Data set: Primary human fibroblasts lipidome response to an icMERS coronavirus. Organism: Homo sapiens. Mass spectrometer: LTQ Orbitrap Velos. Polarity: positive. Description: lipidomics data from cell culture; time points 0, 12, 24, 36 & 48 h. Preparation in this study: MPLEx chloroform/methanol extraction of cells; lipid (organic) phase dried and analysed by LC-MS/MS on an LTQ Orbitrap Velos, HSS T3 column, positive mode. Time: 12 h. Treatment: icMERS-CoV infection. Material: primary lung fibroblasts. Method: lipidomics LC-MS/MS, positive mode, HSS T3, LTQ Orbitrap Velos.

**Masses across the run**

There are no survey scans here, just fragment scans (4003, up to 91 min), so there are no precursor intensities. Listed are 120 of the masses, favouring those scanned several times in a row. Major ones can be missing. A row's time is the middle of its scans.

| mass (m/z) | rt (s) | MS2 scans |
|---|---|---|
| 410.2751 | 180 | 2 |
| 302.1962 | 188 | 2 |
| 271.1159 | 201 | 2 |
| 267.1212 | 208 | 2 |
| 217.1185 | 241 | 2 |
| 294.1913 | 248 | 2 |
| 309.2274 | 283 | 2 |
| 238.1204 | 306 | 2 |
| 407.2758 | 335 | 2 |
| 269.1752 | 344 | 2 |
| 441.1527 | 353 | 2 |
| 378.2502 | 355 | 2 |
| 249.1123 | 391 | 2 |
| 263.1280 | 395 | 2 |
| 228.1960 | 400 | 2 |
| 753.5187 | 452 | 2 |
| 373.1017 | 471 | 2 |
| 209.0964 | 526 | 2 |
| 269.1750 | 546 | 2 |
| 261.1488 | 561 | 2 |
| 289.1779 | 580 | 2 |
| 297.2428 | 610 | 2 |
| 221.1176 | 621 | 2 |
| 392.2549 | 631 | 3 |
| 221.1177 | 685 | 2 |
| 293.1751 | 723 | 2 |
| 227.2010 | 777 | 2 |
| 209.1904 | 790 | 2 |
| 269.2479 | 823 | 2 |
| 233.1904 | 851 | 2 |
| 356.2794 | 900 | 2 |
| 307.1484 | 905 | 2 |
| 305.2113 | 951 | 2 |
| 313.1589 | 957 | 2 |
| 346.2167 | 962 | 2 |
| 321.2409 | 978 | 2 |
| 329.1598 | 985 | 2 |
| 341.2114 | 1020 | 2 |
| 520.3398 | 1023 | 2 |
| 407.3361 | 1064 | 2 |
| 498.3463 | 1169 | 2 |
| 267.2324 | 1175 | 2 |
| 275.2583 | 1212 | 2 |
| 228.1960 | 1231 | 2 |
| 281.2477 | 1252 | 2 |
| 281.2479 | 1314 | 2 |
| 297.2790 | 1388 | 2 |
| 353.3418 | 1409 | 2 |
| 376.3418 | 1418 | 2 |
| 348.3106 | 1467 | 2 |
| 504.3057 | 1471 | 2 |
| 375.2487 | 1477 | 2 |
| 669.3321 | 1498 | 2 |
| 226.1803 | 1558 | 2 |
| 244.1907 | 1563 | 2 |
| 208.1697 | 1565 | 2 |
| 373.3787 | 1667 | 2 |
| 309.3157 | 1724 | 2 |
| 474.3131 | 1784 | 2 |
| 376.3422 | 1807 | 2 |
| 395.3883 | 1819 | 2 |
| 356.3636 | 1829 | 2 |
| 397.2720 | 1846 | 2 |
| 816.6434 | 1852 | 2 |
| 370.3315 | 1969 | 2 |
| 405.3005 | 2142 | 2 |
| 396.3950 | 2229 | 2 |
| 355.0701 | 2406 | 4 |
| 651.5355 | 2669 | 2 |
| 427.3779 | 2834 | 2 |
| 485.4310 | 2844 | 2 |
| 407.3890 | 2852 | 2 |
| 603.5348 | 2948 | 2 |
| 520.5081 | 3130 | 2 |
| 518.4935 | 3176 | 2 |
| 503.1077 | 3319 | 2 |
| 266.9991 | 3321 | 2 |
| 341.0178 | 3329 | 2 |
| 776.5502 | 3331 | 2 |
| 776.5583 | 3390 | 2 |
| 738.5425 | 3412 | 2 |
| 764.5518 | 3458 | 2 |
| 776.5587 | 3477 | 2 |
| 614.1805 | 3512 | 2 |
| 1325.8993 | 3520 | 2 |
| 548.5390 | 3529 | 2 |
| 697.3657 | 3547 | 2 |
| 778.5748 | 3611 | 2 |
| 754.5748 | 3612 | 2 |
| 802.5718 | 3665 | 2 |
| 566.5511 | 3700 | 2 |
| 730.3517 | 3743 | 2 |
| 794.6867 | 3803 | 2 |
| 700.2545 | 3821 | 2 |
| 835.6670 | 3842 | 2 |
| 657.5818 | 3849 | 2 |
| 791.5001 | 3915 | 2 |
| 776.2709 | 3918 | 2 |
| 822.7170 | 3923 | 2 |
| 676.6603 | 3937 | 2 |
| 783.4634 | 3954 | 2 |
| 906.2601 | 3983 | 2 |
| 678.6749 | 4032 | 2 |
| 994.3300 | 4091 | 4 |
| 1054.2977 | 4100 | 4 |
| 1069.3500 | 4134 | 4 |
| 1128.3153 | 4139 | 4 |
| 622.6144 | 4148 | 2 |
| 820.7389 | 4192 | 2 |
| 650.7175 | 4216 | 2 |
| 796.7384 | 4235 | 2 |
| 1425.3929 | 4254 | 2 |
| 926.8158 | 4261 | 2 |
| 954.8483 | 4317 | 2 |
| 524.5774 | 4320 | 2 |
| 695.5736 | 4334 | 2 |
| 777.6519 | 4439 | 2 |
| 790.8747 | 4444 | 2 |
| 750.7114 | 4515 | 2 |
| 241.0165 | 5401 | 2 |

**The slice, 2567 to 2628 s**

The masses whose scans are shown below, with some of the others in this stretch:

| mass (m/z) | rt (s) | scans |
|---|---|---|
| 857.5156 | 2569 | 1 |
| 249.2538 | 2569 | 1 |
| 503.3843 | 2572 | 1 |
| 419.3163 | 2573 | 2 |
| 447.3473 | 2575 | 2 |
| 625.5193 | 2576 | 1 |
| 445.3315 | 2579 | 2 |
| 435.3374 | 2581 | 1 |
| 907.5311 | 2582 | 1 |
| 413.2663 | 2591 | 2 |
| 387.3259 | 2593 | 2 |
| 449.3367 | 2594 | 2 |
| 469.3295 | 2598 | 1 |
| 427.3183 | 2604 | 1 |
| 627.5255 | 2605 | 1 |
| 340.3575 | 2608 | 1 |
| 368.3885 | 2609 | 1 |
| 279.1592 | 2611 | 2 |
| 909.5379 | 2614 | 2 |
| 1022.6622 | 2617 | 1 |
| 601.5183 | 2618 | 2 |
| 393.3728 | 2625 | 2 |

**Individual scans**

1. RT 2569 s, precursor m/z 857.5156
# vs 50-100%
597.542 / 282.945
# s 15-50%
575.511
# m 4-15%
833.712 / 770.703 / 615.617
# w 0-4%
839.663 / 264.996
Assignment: Tentative composition C43H79NaO13P+. This scan alone may not settle the call.

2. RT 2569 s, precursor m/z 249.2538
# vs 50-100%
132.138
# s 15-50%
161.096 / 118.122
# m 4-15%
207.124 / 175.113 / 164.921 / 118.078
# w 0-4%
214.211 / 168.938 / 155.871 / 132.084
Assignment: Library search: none. Formula: undetermined. Small ions: 132.138 C7H18NO+, 118.122 C6H16NO+.

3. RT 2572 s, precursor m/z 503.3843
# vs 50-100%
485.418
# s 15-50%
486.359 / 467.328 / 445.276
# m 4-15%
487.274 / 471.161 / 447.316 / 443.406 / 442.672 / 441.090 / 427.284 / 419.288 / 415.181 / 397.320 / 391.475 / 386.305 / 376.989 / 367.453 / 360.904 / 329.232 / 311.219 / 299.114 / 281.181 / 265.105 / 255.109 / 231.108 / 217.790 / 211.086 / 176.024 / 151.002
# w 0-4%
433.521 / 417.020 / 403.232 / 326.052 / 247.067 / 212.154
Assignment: Tentative composition C30H51N2O4+. This scan alone may not settle the call. Some main peaks are unassigned, so the spectrum may be mixed.

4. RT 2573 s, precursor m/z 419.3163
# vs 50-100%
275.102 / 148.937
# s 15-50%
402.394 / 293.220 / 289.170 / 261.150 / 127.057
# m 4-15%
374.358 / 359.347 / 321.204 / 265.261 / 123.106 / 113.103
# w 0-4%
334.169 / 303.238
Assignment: The ion is C26H43O4+. This scan alone may not settle the call. Some main peaks are unassigned, so the spectrum may be mixed.

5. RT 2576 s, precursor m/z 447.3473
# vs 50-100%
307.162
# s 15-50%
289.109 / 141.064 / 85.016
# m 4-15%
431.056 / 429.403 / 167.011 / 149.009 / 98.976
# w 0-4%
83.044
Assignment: Tentative composition C28H47O4+. This scan alone may not settle the call. Some main peaks are unassigned, so the spectrum may be mixed.

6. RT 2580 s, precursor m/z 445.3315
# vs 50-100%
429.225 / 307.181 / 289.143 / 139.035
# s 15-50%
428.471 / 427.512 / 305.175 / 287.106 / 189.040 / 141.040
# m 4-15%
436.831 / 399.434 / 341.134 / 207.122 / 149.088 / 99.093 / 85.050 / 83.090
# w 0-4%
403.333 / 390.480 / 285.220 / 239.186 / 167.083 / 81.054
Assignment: Tentative composition C28H45O4+. Some main peaks are unassigned, so the spectrum may be mixed.

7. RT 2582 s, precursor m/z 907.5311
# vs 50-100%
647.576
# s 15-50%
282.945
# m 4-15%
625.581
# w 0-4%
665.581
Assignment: Likely formula C47H81O13P ([M+Na]+, ion C47H81NaO13P+). This scan alone may not settle the call.

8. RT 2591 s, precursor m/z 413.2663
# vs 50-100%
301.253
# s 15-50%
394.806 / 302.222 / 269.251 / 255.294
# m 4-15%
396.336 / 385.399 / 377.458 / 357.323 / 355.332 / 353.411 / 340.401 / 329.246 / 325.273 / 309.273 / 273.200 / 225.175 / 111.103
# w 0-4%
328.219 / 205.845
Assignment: Tentative composition C24H38NaO4+.
Peak formulas, by exact mass: 301.253 C21H33O+ | 329.246 C20H34NaO2+ (C4H4O2 lost)
Structure candidates for C24H38O4 [M+Na]+, most likely first: Diisooctyl phthalate, CC(C)CCCCCOC(=O)c1ccccc1C(=O)OCCCCCC(C)C (0.06) | Dioctyl Phthalate, CCCCCCCCOC(=O)c1ccccc1C(=O)OCCCCCCCC (0.04) | other (0.90)

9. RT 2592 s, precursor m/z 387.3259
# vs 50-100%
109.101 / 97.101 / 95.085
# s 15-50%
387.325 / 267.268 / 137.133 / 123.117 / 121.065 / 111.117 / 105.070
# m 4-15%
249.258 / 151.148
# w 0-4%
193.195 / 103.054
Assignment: The ion is C26H43O2+.
Peak formulas, by exact mass: 95.085 C7H11+ | 97.101 C7H13+ | 105.070 C8H9+ | 109.101 C8H13+ | 111.117 C8H15+ | 121.065 C8H9O+ | 123.117 C9H15+ | 137.133 C10H17+ | 151.148 C11H19+ | 249.258 C18H33+ | 267.268 C18H35O+ | 387.325 C26H43O2+ precursor

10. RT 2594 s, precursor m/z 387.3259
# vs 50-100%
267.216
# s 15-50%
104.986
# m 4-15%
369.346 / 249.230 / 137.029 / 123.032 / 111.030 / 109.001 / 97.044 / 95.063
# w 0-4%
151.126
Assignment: The ion is C26H43O2+. This scan alone may not settle the call. Some main peaks are unassigned, so the spectrum may be mixed.

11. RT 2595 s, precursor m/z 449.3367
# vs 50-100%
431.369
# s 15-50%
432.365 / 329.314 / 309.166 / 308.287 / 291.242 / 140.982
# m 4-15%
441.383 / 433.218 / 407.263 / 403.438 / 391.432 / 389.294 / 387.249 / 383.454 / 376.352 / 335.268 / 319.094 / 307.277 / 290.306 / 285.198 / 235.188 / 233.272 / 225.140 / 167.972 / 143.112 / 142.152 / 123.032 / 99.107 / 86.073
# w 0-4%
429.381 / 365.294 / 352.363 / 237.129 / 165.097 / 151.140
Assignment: Tentative composition C26H45N2O4+. This scan alone may not settle the call. Some main peaks are unassigned, so the spectrum may be mixed.

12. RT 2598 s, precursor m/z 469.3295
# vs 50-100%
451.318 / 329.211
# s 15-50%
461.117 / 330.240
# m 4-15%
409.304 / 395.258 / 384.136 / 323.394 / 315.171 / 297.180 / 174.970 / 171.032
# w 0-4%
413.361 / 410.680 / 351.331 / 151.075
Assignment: Tentative composition C28H46NaO4+. This ion alone may not settle the call.
Peak formulas, by exact mass: 329.211 C21H29O3+ | 395.258 C24H36NaO3+ (C4H10O lost) | 451.318 C28H44NaO3+ (H2O lost)

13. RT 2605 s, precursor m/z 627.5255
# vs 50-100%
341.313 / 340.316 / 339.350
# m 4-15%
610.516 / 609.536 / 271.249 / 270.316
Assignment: Tentative composition C41H69O4+. The selected precursor is its M+2 isotope peak.

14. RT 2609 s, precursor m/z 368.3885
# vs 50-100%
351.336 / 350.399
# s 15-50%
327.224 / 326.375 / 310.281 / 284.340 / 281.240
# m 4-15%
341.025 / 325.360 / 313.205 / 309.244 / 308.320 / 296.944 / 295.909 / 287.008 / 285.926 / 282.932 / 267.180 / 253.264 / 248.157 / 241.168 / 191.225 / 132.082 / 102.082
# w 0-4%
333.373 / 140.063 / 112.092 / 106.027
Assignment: Tentative composition C24H50NO+. This scan alone may not settle the call.

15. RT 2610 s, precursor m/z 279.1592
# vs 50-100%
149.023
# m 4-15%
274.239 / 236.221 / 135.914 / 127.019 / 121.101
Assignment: Tentatively Dibutyl phthalate, CCCCOC(=O)c1ccccc1C(=O)OCCCC or a related isomer (C16H22O4, [M+H]+).
Peak formulas, by exact mass: 121.101 C9H13+ | 149.023 C8H5O3+

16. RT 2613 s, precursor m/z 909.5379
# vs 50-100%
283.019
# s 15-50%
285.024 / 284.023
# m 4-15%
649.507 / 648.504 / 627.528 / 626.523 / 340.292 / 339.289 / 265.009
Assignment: Tentatively the lipid PI 38:5 (C47H81O13P, [M+Na]+). The selected precursor is its M+2 isotope peak.

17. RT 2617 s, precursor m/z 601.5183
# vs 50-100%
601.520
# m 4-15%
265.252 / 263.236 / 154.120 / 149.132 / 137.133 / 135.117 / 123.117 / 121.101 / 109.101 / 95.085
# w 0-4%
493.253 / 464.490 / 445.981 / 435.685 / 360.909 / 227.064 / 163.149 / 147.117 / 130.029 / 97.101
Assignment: Likely formula C39H70O5 ([M+H-H2O]+, ion C39H69O4+).
Peak formulas, by exact mass: 95.085 C7H11+ | 97.101 C7H13+ | 109.101 C8H13+ | 121.101 C9H13+ | 123.117 C9H15+ | 135.117 C10H15+ | 137.133 C10H17+ | 147.117 C11H15+ | 149.132 C11H17+ | 263.236 C18H31O+ | 265.252 C18H33O+ | 601.520 C39H69O4+ precursor

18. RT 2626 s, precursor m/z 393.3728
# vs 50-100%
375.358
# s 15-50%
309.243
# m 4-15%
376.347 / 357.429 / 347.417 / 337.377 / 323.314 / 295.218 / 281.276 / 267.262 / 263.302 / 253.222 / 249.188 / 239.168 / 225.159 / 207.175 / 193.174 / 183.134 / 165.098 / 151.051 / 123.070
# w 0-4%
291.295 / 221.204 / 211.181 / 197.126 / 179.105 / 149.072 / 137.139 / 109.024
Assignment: Tentative composition C26H49O2+. This scan alone may not settle the call.

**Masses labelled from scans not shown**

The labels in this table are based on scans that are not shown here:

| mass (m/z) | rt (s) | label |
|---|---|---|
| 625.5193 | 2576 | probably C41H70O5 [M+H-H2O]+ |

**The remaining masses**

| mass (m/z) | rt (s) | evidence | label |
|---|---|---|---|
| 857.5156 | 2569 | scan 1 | tentatively C43H79NaO13P+ |
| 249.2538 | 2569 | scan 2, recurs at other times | unknown (perhaps background, or a peak's tail) |
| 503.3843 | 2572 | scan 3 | tentatively C30H51N2O4+ (the spectrum may be mixed) |
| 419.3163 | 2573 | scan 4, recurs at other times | probably C26H43O4+ (the spectrum may be mixed) (perhaps background, or a peak's tail) |
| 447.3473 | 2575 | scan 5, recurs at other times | tentatively C28H47O4+ (the spectrum may be mixed) (perhaps background, or a peak's tail) |
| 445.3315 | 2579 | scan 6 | tentatively C28H45O4+ (the spectrum may be mixed) |
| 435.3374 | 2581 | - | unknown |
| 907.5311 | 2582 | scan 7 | probably C47H81O13P [M+Na]+ |
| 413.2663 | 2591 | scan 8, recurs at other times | tentatively C24H38NaO4+ (perhaps background, or a peak's tail) |
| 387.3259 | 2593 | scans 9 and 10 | C26H43O2+ |
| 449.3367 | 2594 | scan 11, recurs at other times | tentatively C26H45N2O4+ (the spectrum may be mixed) (perhaps background, or a peak's tail) |
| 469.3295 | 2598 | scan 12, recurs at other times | tentatively C28H46NaO4+ (perhaps background, or a peak's tail) |
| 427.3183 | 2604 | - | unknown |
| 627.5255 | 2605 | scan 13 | perhaps an isotope peak of C41H69O4+ |
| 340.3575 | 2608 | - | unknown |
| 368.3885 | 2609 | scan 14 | tentatively C24H50NO+ |
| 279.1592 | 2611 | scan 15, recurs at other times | tentatively Dibutyl phthalate or an isomer, C16H22O4 [M+H]+, usually a lab contaminant (perhaps background, or a peak's tail) |
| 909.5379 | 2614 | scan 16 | perhaps an isotope peak of C47H81NaO13P+ |
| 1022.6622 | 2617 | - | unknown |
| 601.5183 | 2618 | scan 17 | probably C39H70O5 [M+H-H2O]+ |
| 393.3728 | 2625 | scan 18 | tentatively C26H49O2+ |